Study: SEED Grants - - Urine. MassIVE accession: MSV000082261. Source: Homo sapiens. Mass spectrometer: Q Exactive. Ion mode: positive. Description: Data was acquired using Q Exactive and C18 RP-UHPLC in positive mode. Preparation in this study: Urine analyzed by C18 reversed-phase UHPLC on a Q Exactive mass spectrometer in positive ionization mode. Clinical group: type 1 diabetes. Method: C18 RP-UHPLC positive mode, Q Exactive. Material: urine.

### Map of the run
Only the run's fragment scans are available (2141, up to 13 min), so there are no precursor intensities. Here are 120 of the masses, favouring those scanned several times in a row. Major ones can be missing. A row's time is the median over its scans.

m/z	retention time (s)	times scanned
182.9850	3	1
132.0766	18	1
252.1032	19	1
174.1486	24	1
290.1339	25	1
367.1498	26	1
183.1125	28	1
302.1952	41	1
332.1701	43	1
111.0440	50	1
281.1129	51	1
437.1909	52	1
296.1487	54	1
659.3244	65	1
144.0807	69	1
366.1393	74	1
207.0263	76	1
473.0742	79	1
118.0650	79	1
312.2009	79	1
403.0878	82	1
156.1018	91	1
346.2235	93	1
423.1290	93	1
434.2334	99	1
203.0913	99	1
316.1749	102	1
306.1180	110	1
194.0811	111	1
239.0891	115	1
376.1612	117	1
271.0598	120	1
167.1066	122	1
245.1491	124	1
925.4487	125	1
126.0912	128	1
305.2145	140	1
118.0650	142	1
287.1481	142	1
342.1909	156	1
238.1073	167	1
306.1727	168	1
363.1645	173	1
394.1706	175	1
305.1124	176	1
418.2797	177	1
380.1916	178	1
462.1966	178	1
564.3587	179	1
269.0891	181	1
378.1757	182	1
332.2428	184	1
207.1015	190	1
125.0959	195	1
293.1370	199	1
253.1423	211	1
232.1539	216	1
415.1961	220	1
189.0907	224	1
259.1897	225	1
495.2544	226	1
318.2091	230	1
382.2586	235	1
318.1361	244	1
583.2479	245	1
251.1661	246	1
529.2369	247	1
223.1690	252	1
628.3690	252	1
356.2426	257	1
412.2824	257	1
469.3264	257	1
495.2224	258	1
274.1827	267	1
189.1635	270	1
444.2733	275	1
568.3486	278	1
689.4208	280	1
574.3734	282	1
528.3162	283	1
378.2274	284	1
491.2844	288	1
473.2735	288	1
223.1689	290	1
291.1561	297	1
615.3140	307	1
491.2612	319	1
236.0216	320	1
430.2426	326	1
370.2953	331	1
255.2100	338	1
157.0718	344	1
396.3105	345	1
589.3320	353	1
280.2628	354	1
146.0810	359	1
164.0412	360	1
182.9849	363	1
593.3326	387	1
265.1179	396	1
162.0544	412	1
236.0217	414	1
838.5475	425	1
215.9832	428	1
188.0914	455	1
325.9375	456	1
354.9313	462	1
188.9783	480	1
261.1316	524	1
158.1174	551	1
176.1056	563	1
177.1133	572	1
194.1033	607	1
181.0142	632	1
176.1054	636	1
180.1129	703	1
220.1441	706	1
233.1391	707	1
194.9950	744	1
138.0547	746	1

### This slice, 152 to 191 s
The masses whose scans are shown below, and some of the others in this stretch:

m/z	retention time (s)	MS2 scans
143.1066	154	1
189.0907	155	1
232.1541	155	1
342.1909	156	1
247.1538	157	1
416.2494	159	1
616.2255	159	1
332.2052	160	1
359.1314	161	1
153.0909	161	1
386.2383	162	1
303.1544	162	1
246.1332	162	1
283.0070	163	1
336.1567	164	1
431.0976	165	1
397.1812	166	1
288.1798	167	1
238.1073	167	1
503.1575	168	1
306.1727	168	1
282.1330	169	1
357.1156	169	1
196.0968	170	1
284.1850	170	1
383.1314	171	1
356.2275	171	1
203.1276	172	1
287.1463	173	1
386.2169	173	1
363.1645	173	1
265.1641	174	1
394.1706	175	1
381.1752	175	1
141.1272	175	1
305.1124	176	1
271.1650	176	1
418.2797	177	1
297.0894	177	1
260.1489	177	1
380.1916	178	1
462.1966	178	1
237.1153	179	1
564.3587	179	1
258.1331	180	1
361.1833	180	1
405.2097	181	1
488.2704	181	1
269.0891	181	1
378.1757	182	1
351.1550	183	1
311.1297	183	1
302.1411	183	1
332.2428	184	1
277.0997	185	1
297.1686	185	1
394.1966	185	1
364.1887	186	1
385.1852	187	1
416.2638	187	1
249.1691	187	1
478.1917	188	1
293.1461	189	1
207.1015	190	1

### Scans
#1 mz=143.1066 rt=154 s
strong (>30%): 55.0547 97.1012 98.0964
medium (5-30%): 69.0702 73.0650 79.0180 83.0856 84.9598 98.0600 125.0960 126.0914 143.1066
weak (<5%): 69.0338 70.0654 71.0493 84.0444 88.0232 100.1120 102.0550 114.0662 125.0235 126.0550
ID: Likely formula C8H14O2 ([M+H]+, ion C8H15O2+).
Structure candidates for C8H14O2 [M+H]+, most likely first:
CCCC1CCCC(=O)O1 (13%)
gamma-Octanolactone, CCCCC1CCC(=O)O1 (13%)
6,6-dimethyloxepan-2-one, CC1(C)CCCC(=O)OC1 (3%)
other (71%)
Assigned peaks:
143.1066 = C8H15O2+ (precursor)
125.0960 = C8H13O+ (H2O lost)
97.1012 = C7H13+ (CH2O2 lost)
83.0856 = C6H11+ (C2H4O2 lost)
73.0650 = C4H9O+ (C4H6O lost)
69.0702 = C5H9+ (C3H6O2 lost)
69.0338 = C4H5O+ (C4H10O lost)
55.0547 = C4H7+ (C4H8O2 lost)

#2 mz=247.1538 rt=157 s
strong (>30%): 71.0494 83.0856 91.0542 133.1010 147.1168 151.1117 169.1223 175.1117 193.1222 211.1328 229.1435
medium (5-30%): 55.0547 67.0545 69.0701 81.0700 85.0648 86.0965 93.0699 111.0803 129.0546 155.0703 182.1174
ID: Ion C12H23O5+; neutral C12H22O5, RDBE 2; structure open.
Assigned peaks:
229.1435 = C12H21O4+ (H2O lost)
211.1328 = C12H19O3+ (2 H2O lost)
193.1222 = C12H17O2+ (3 H2O lost)
175.1117 = C12H15O+
169.1223 = C10H17O2+ (C2H6O3 lost)
151.1117 = C10H15O+
147.1168 = C11H15+
133.1010 = C10H13+
129.0546 = C6H9O3+
111.0803 = C7H11O+
93.0699 = C7H9+
91.0542 = C7H7+
85.0648 = C5H9O+
83.0856 = C6H11+
81.0700 = C6H9+
71.0494 = C4H7O+
69.0701 = C5H9+
67.0545 = C5H7+
55.0547 = C4H7+

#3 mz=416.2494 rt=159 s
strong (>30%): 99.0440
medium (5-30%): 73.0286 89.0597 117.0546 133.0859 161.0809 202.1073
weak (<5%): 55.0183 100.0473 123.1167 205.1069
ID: Likely formula C17H34O10 ([M+NH4]+, ion C17H38NO10+).
Structure candidates for C17H34O10 [M+NH4]+, most likely first:
O=C(O)CCOCCOCCOCCOCCOCCOCCOCCO (26%)
O=C(CCOCCOCCOCCOCCOCCOCCO)OCCO (in silico) (5%)
O=C(CCOCCOCCOCCOCCO)OCCOCCOCCO (in silico) (3%)
other (66%)
Assigned peaks:
202.1073 = C9H16NO4+
161.0809 = C7H13O4+
133.0859 = C6H13O3+
117.0546 = C5H9O3+
99.0440 = C5H7O2+
89.0597 = C4H9O2+
73.0286 = C3H5O2+

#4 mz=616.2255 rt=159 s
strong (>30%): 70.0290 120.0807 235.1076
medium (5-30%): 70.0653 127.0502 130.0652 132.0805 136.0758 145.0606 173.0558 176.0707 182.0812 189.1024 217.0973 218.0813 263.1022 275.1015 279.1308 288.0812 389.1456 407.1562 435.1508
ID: Likely formula C28H33N5O11 ([M+H]+, ion C28H34N5O11+). Likely class: Polypeptides.
Structure candidates for C28H33N5O11 [M+H]+, most likely first:
NC(CC(=O)O)C(=O)NCC(=O)NC(CC(=O)O)C(=O)NC(Cc1ccccc1)C(=O)NC(Cc1ccc(O)cc1)C(=O)O (in silico) (21%)
other (79%)
Assigned peaks:
435.1508 = C19H23N4O8+
275.1015 = C14H15N2O4+
263.1022 = C13H15N2O4+
235.1076 = C12H15N2O3+
218.0813 = C12H12NO3+
217.0973 = C12H13N2O2+
189.1024 = C11H13N2O+
182.0812 = C9H12NO3+
176.0707 = C10H10NO2+
173.0558 = C6H9N2O4+
145.0606 = C5H9N2O3+
136.0758 = C8H10NO+
132.0805 = C9H10N+
130.0652 = C9H8N+
127.0502 = C5H7N2O2+
120.0807 = C8H10N+
70.0653 = C4H8N+
70.0290 = C3H4NO+

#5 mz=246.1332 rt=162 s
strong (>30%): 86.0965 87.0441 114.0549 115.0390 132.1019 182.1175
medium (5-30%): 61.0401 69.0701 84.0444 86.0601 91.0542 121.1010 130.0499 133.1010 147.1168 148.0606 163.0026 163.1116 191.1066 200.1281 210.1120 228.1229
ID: Likely formula C11H19NO5 ([M+H]+, ion C11H20NO5+). Likely class: Carboxylic acids and derivatives.
Structure candidates for C11H19NO5 [M+H]+, most likely first:
2-(4-carboxybutanoylamino)-3-methylpentanoic acid, CCC(C)C(NC(=O)CCCC(=O)O)C(=O)O (16%)
other (84%)
Assigned peaks:
228.1229 = C11H18NO4+ (H2O lost)
210.1120 = C11H16NO3+ (2 H2O lost)
200.1281 = C10H18NO3+ (CH2O2 lost)
182.1175 = C10H16NO2+ (CH2O2 + H2O lost)
148.0606 = C5H10NO4+ (C6H10O lost)
133.1010 = C10H13+
132.1019 = C6H14NO2+
130.0499 = C5H8NO3+
121.1010 = C9H13+
115.0390 = C5H7O3+
114.0549 = C5H8NO2+
91.0542 = C7H7+
87.0441 = C4H7O2+
86.0965 = C5H12N+
86.0601 = C4H8NO+
84.0444 = C4H6NO+
69.0701 = C5H9+

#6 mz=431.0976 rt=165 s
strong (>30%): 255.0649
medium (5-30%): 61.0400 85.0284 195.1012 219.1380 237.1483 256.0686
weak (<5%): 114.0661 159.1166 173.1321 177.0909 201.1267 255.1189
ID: Likely formula C21H18O10 ([M+H]+, ion C21H19O10+).
Assigned peaks:
255.0649 = C15H11O4+
177.0909 = C11H13O2+
85.0284 = C4H5O2+

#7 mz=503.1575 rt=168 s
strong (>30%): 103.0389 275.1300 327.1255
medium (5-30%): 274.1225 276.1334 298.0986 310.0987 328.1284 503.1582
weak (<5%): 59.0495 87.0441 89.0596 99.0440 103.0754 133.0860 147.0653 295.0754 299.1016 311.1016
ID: [M+H]+ of C25H27ClN2O7; a weak lead is O=C(O)C1OC(Oc2cnc3c(c2)CCc2cc(Cl)ccc2C3=C2CCNCC2)C(O)C(O)C1O or something close to it.
Assigned peaks:
503.1582 = C25H28ClN2O7+ (precursor)
327.1255 = C19H20ClN2O+
310.0987 = C19H17ClNO+
298.0986 = C18H17ClNO+
275.1300 = C16H20ClN2+
274.1225 = C19H16NO+
147.0653 = C6H11O4+
103.0754 = C5H11O2+
103.0389 = C4H7O3+
99.0440 = C5H7O2+
87.0441 = C4H7O2+

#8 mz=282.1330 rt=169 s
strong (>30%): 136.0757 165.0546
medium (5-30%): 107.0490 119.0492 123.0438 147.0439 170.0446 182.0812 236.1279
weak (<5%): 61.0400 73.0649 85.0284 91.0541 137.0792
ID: Likely formula C14H19NO5 ([M+H]+, ion C14H20NO5+). Likely class: Carboxylic acids and derivatives.
Structure candidates for C14H19NO5 [M+H]+, most likely first:
CC(C)C(O)C(=O)NC(Cc1ccc(O)cc1)C(=O)O (in silico) (11%)
other (89%)
Assigned peaks:
236.1279 = C13H18NO3+ (CH2O2 lost)
182.0812 = C9H12NO3+
170.0446 = C7H8NO4+
165.0546 = C9H9O3+
147.0439 = C9H7O2+
136.0757 = C8H10NO+
123.0438 = C7H7O2+
119.0492 = C8H7O+
107.0490 = C7H7O+

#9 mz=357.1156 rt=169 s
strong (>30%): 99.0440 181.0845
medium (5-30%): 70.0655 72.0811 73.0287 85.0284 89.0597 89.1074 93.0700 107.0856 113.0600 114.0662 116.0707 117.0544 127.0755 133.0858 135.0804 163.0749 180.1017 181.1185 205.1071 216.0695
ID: Tentative composition C14H22NaO9+. Another ion of the same compound would help confirm this.

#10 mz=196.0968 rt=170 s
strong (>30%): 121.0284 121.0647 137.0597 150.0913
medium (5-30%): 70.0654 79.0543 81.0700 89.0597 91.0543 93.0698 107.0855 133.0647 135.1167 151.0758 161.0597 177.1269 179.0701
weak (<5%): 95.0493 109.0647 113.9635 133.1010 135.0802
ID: Ion formula C10H14NO3+; adduct and structure open.
Assigned peaks:
179.0701 = C10H11O3+ (NH3 lost)
161.0597 = C10H9O2+ (H2O + NH3 lost)
151.0758 = C9H11O2+ (CH3NO lost)
150.0913 = C9H12NO+ (CH2O2 lost)
137.0597 = C8H9O2+ (C2H5NO lost)
135.0802 = C9H11O+ (CH3NO2 lost)
133.0647 = C9H9O+ (CH5NO2 lost)
121.0647 = C8H9O+ (C2H5NO2 lost)
121.0284 = C7H5O2+ (C3H9NO lost)
109.0647 = C7H9O+ (C3H5NO2 lost)
107.0855 = C8H11+ (C2H3NO3 lost)
95.0493 = C6H7O+
93.0698 = C7H9+
91.0543 = C7H7+
89.0597 = C4H9O2+
81.0700 = C6H9+
79.0543 = C6H7+
70.0654 = C4H8N+

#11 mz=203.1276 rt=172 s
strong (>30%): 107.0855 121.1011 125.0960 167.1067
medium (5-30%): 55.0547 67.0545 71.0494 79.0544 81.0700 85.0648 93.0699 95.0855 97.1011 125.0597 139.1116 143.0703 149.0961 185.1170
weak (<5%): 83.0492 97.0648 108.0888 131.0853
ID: Level 3: related to the [M+H]+ ion of 2-[(2R,5S)-5-[(2S)-2-hydroxybutyl]oxolan-2-yl]propanoic acid, CCC(O)CC1CCC(C(C)C(=O)O)O1, with -CH2 (-14.0157 Da). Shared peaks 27, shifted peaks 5. Formula C10H18O4, [M+H]+. Likely change: one CH2 fewer (demethylated form or lower homolog). The scaffold is a hypothesis.
Assigned peaks:
167.1067 = C10H15O2+ (2 H2O lost)
149.0961 = C10H13O+ (3 H2O lost)
143.0703 = C7H11O3+ (C3H8O lost)
139.1116 = C9H15O+ (CH2O2 + H2O lost)
131.0853 = C10H11+
125.0960 = C8H13O+ (C2H6O3 lost)
125.0597 = C7H9O2+
121.1011 = C9H13+
107.0855 = C8H11+
97.1011 = C7H13+
97.0648 = C6H9O+
95.0855 = C7H11+
93.0699 = C7H9+
85.0648 = C5H9O+
83.0492 = C5H7O+
81.0700 = C6H9+
79.0544 = C6H7+
71.0494 = C4H7O+
67.0545 = C5H7+
55.0547 = C4H7+

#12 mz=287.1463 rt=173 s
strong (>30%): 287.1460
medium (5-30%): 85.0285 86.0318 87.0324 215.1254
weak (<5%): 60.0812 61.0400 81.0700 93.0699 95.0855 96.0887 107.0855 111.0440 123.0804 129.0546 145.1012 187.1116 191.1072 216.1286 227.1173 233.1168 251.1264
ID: Likely formula C12H24O6 ([M+Na]+, ion C12H24NaO6+).
Structure candidates for C12H24O6 [M+Na]+, most likely first:
3-[2-[2-(2-propoxyethoxy)ethoxy]ethoxy]propanoic acid, CCCOCCOCCOCCOCCC(=O)O (11%)
2-hexoxy-6-(hydroxymethyl)oxane-3,4,5-triol, CCCCCCOC1OC(CO)C(O)C(O)C1O (4%)
other (85%)
Assigned peaks:
287.1460 = C12H24NaO6+ (precursor)
215.1254 = C9H20NaO4+ (C3H4O2 lost)
191.1072 = C12H15O2+
145.1012 = C11H13+
129.0546 = C6H9O3+
123.0804 = C8H11O+
111.0440 = C6H7O2+
107.0855 = C8H11+
95.0855 = C7H11+
93.0699 = C7H9+
85.0285 = C4H5O2+
81.0700 = C6H9+

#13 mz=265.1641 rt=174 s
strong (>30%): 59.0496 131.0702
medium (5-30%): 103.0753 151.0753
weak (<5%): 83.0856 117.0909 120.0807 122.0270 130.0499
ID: Appears at about the same time as scan 12, and the two masses fit one molecule, C12H24O6, as [M+Na]+ there and [M+H]+ here. That would make the ion C12H25O6+.
Structure candidates for C12H24O6 [M+H]+, most likely first:
CC(O)COC(C)COC(C)COC(C)C(=O)O (in silico) (16%)
2-[2-(2-hydroxypropoxy)propoxy]propyl 2-hydroxypropanoate, CC(O)COC(C)COC(C)COC(=O)C(C)O (11%)
CC(CO)OCC(C)OCC(C)OCC(O)C=O (3%)
other (70%)
Assigned peaks:
151.0753 = C9H11O2+
131.0702 = C6H11O3+
103.0753 = C5H11O2+
59.0496 = C3H7O+

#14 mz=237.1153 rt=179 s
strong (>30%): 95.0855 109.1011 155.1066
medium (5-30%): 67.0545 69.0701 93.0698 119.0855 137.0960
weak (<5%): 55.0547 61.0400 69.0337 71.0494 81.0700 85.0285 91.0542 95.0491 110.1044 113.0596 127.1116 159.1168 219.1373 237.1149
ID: Likely formula C10H20O4S ([M+H]+, ion C10H21O4S+). Likely class: Hydroxy acids and derivatives.
Structure candidates for C10H20O4S [M+H]+, most likely first:
C[S+]([O-])CCCCCCC(O)CC(=O)O (in silico) (7%)
C[S+]([O-])CCCCCC(O)CCC(=O)O (in silico) (4%)
other (89%)
Assigned peaks:
237.1149 = C10H21O4S+ (precursor)
155.1066 = C9H15O2+
137.0960 = C9H13O+
127.1116 = C8H15O+
119.0855 = C9H11+
109.1011 = C8H13+
95.0855 = C7H11+
93.0698 = C7H9+
81.0700 = C6H9+
69.0701 = C5H9+
67.0545 = C5H7+

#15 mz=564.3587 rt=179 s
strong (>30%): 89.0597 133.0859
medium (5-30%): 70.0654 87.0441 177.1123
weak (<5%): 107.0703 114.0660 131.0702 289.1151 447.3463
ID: Ion formula C24H54NO13+; adduct and structure open. Likely class: Organooxygen compounds.
Assigned peaks:
177.1123 = C8H17O4+
133.0859 = C6H13O3+
89.0597 = C4H9O2+
87.0441 = C4H7O2+

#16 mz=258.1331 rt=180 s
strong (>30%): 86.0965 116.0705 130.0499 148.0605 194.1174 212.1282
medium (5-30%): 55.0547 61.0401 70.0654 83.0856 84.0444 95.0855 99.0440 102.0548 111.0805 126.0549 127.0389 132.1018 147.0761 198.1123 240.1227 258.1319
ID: Likely formula C12H19NO5 ([M+H]+, ion C12H20NO5+). Likely class: Carboxylic acids and derivatives.
Structure candidates for C12H19NO5 [M+H]+, most likely first:
2-[[(E)-hept-2-enoyl]amino]pentanedioic acid, CCCCC=CC(=O)NC(CCC(=O)O)C(=O)O (18%)
CCC(C)C(NC(=O)CC=CCC(=O)O)C(=O)O (in silico) (3%)
other (79%)
Assigned peaks:
258.1319 = C12H20NO5+ (precursor)
240.1227 = C12H18NO4+ (H2O lost)
212.1282 = C11H18NO3+ (CH2O2 lost)
198.1123 = C10H16NO3+ (C2H4O2 lost)
194.1174 = C11H16NO2+ (CH2O2 + H2O lost)
148.0605 = C5H10NO4+
132.1018 = C6H14NO2+
130.0499 = C5H8NO3+
127.0389 = C6H7O3+
126.0549 = C6H8NO2+
116.0705 = C5H10NO2+
111.0805 = C7H11O+
102.0548 = C4H8NO2+
99.0440 = C5H7O2+
95.0855 = C7H11+
86.0965 = C5H12N+
84.0444 = C4H6NO+
83.0856 = C6H11+
70.0654 = C4H8N+
55.0547 = C4H7+

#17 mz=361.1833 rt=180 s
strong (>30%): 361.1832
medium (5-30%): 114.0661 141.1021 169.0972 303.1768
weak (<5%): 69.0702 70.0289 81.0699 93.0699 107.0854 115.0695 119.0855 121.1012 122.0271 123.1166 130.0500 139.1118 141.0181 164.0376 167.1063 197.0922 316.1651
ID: Tentative composition C15H30NaO8+. Another ion of the same compound would help confirm this.

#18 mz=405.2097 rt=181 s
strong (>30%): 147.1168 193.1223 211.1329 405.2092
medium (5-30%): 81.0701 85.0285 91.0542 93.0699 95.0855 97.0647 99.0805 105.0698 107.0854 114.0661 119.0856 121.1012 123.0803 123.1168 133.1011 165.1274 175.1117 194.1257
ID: Fragments with one fitting formula: 165.1274 C11H17O+, 147.1168 C11H15+, 133.1011 C10H13+, 123.1168 C9H15+, 123.0803 C8H11O+, 121.1012 C9H13+, 119.0856 C9H11+, 114.0661 C4H8N3O+, 107.0854 C8H11+, 105.0698 C8H9+, 99.0805 C6H11O+, 97.0647 C6H9O+, 95.0855 C7H11+, 93.0699 C7H9+, 91.0542 C7H7+, 85.0285 C4H5O2+, 81.0701 C6H9+. Commonly read as 91.0542 (benzyl or tropylium), though other structures fit. Tentative formulas, best first: C19H33O9+, score 0.18. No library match. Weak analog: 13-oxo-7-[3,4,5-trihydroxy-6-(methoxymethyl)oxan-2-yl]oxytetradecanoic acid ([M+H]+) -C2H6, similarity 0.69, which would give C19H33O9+.

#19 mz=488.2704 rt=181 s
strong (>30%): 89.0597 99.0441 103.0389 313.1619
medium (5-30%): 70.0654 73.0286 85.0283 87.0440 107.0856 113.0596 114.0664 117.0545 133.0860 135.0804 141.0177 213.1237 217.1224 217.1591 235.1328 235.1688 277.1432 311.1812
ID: Likely formula C20H38O12 ([M+NH4]+, ion C20H42NO12+). Likely class: Carboxylic acids and derivatives. A better scan would help confirm this.
Structure candidates for C20H38O12 [M+NH4]+, most likely first:
COC(=O)CCOCCOCCOCCOCCOCCOCCOCCOCC(=O)O (20%)
CC(=O)OCCOCCOCCOCCOCCOCCOCCOCCOCC(=O)O (14%)
other (66%)
Assigned peaks:
235.1688 = C15H23O2+
235.1328 = C14H19O3+
217.1591 = C15H21O+
217.1224 = C14H17O2+
141.0177 = C6H5O4+
135.0804 = C9H11O+
133.0860 = C6H13O3+
117.0545 = C5H9O3+
113.0596 = C6H9O2+
107.0856 = C8H11+
103.0389 = C4H7O3+
99.0441 = C5H7O2+
89.0597 = C4H9O2+
87.0440 = C4H7O2+
85.0283 = C4H5O2+
73.0286 = C3H5O2+

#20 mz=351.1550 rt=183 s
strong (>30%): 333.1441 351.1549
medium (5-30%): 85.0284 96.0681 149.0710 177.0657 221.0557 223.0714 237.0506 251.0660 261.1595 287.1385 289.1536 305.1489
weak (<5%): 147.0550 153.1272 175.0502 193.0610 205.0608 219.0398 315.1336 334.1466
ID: Ion formula C17H23N2O6+; adduct and structure open.
Assigned peaks:
351.1549 = C17H23N2O6+ (precursor)
333.1441 = C17H21N2O5+ (H2O lost)
315.1336 = C17H19N2O4+ (2 H2O lost)
305.1489 = C16H21N2O4+ (CH2O2 lost)
289.1536 = C16H21N2O3+ (CH2O3 lost)
287.1385 = C16H19N2O3+ (CH2O2 + H2O lost)
261.1595 = C15H21N2O2+ (C2H2O4 lost)
251.0660 = C11H11N2O5+
237.0506 = C10H9N2O5+
223.0714 = C10H11N2O4+
221.0557 = C10H9N2O4+
219.0398 = C10H7N2O4+
205.0608 = C10H9N2O3+
193.0610 = C9H9N2O3+
177.0657 = C9H9N2O2+
175.0502 = C9H7N2O2+
153.1272 = C10H17O+
149.0710 = C8H9N2O+
147.0550 = C8H7N2O+
85.0284 = C4H5O2+

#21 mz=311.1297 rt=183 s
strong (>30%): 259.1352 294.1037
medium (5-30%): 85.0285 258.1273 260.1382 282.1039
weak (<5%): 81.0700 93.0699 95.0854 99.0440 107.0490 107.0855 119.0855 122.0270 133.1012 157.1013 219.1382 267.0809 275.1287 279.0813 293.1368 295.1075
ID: Tentatively Desloratadine, Clc1ccc2c(c1)CCc1cccnc1C2=C1CCNCC1 (C19H19ClN2, [M+H]+). Likely class: Benzazepines.
Structure candidates for C19H19ClN2 [M+H]+, most likely first:
Desloratadine, Clc1ccc2c(c1)CCc1cccnc1C2=C1CCNCC1 (51%)
Clc1ccc2c(n1)C(=C1CCNCC1)c1ccccc1CC2 (20%)
Clc1ccc2c(c1)CC(=C1CCNCC1)c1ncccc1C2 (10%)
Clc1ccc2c(c1)CCc1ccncc1C2=C1CCNCC1 (6%)
other (13%)
Assigned peaks:
294.1037 = C19H17ClN+ (NH3 lost)
282.1039 = C18H17ClN+ (CH3N lost)
259.1352 = C19H17N+•

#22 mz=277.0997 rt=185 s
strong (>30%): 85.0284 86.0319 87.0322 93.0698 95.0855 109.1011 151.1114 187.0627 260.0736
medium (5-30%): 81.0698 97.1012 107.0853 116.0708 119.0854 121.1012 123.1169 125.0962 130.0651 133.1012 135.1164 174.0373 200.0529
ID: Best formula C14H16N2O2S as [M+H]+; not identified further.
Assigned peaks:
260.0736 = C14H14NO2S+ (NH3 lost)
200.0529 = C12H10NS+ (C2H7NO2 lost)
187.0627 = C11H9NO2+•
174.0373 = C10H8NS+
151.1114 = C10H15O+
135.1164 = C10H15+
133.1012 = C10H13+
130.0651 = C9H8N+
125.0962 = C8H13O+
121.1012 = C9H13+
119.0854 = C9H11+
116.0708 = C5H10NO2+
109.1011 = C8H13+
107.0853 = C8H11+
97.1012 = C7H13+
95.0855 = C7H11+
93.0698 = C7H9+
85.0284 = C4H5O2+
81.0698 = C6H9+

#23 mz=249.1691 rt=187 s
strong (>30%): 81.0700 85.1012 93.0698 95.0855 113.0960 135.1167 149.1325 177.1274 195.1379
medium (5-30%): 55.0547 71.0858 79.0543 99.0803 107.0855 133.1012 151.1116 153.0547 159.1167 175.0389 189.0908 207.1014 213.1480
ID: Likely formula C12H24O5 ([M+H]+, ion C12H25O5+).
Assigned peaks:
213.1480 = C12H21O3+ (2 H2O lost)
195.1379 = C12H19O2+ (3 H2O lost)
177.1274 = C12H17O+
159.1167 = C12H15+
151.1116 = C10H15O+
149.1325 = C11H17+
135.1167 = C10H15+
133.1012 = C10H13+
113.0960 = C7H13O+
107.0855 = C8H11+
99.0803 = C6H11O+
95.0855 = C7H11+
93.0698 = C7H9+
85.1012 = C6H13+
81.0700 = C6H9+
79.0543 = C6H7+
71.0858 = C5H11+
55.0547 = C4H7+

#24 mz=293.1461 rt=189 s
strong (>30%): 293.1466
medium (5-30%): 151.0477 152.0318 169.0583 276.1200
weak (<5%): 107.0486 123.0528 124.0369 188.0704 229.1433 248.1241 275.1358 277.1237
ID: Ion formula C13H22N2NaO4+; adduct and structure open. Likely class: Carboxylic acids and derivatives.
Assigned peaks:
293.1466 = C13H22N2NaO4+ (precursor)
276.1200 = C13H19NNaO4+ (NH3 lost)
275.1358 = C13H20N2NaO3+ (H2O lost)
188.0704 = C11H10NO2+
169.0583 = C5H10N2NaO3+
152.0318 = C5H7NNaO3+
151.0477 = C5H8N2NaO2+
124.0369 = C4H7NNaO2+
123.0528 = C4H8N2NaO+

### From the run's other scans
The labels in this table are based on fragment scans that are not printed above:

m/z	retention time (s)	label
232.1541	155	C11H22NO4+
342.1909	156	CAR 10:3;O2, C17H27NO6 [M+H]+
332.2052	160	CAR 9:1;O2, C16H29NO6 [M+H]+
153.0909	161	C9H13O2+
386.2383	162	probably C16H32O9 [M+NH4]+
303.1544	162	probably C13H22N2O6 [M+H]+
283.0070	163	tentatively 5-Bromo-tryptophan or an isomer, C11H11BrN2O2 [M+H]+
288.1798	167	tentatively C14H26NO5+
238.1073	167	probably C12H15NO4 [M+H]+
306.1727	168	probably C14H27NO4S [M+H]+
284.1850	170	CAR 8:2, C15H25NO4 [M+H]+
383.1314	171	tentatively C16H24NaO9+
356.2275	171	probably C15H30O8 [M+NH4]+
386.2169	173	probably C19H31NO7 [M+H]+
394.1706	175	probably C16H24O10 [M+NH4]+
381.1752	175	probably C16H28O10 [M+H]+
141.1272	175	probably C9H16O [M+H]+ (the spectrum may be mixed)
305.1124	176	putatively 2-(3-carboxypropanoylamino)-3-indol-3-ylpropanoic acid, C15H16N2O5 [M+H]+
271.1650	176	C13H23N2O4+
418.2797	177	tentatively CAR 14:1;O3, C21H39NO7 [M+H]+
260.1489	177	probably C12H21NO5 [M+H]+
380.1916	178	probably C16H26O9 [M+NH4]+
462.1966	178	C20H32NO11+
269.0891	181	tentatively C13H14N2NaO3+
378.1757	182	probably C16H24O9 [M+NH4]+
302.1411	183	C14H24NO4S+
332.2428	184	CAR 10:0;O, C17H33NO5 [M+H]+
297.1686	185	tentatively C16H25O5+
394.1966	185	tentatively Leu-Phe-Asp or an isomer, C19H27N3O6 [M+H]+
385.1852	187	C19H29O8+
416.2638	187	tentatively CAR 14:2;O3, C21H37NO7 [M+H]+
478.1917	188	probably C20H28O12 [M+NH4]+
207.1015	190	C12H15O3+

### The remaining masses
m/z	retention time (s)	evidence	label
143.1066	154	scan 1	probably C8H14O2 [M+H]+
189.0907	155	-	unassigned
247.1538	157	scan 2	C12H23O5+
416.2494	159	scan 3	probably C17H34O10 [M+NH4]+
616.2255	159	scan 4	probably C28H33N5O11 [M+H]+
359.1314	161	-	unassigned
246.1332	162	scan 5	probably C11H19NO5 [M+H]+
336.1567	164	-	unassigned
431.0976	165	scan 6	probably C21H18O10 [M+H]+
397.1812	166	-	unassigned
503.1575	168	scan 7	tentatively O=C(O)C1OC(Oc2cnc3c(c2)CCc2cc(Cl)ccc2C3=C2CCNCC2)C(O)C(O)C1O or an isomer, C25H27ClN2O7 [M+H]+
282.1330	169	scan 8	probably C14H19NO5 [M+H]+
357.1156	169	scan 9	tentatively C14H22NaO9+
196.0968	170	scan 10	C10H14NO3+
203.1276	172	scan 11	probably C10H18O4 [M+H]+
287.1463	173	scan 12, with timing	probably [M+Na]+ of the molecule that gives 265.1641 (C12H24O6)
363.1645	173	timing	probably [M+H-H2O]+ of the molecule that gives 381.1752 (C16H28O10)
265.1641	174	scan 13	probably C12H24O6 [M+H]+
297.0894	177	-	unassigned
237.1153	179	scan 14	probably C10H20O4S [M+H]+
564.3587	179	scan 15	C24H54NO13+
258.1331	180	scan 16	probably C12H19NO5 [M+H]+
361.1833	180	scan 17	tentatively C15H30NaO8+
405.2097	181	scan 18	unassigned
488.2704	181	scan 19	probably C20H38O12 [M+NH4]+
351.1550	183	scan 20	C17H23N2O6+
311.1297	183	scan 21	tentatively Desloratadine, C19H19ClN2 [M+H]+
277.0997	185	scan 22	probably C14H16N2O2S [M+H]+
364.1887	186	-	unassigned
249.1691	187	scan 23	probably C12H24O5 [M+H]+
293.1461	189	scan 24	C13H22N2NaO4+

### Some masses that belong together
- At 174 s, 2 masses probably come from one molecule, C12H24O6: 265.1641 [M+H]+ and 287.1463 [M+Na]+.
- At 175 s, 2 masses probably come from one molecule, C16H28O10: 381.1752 [M+H]+ and 363.1645 [M+H-H2O]+.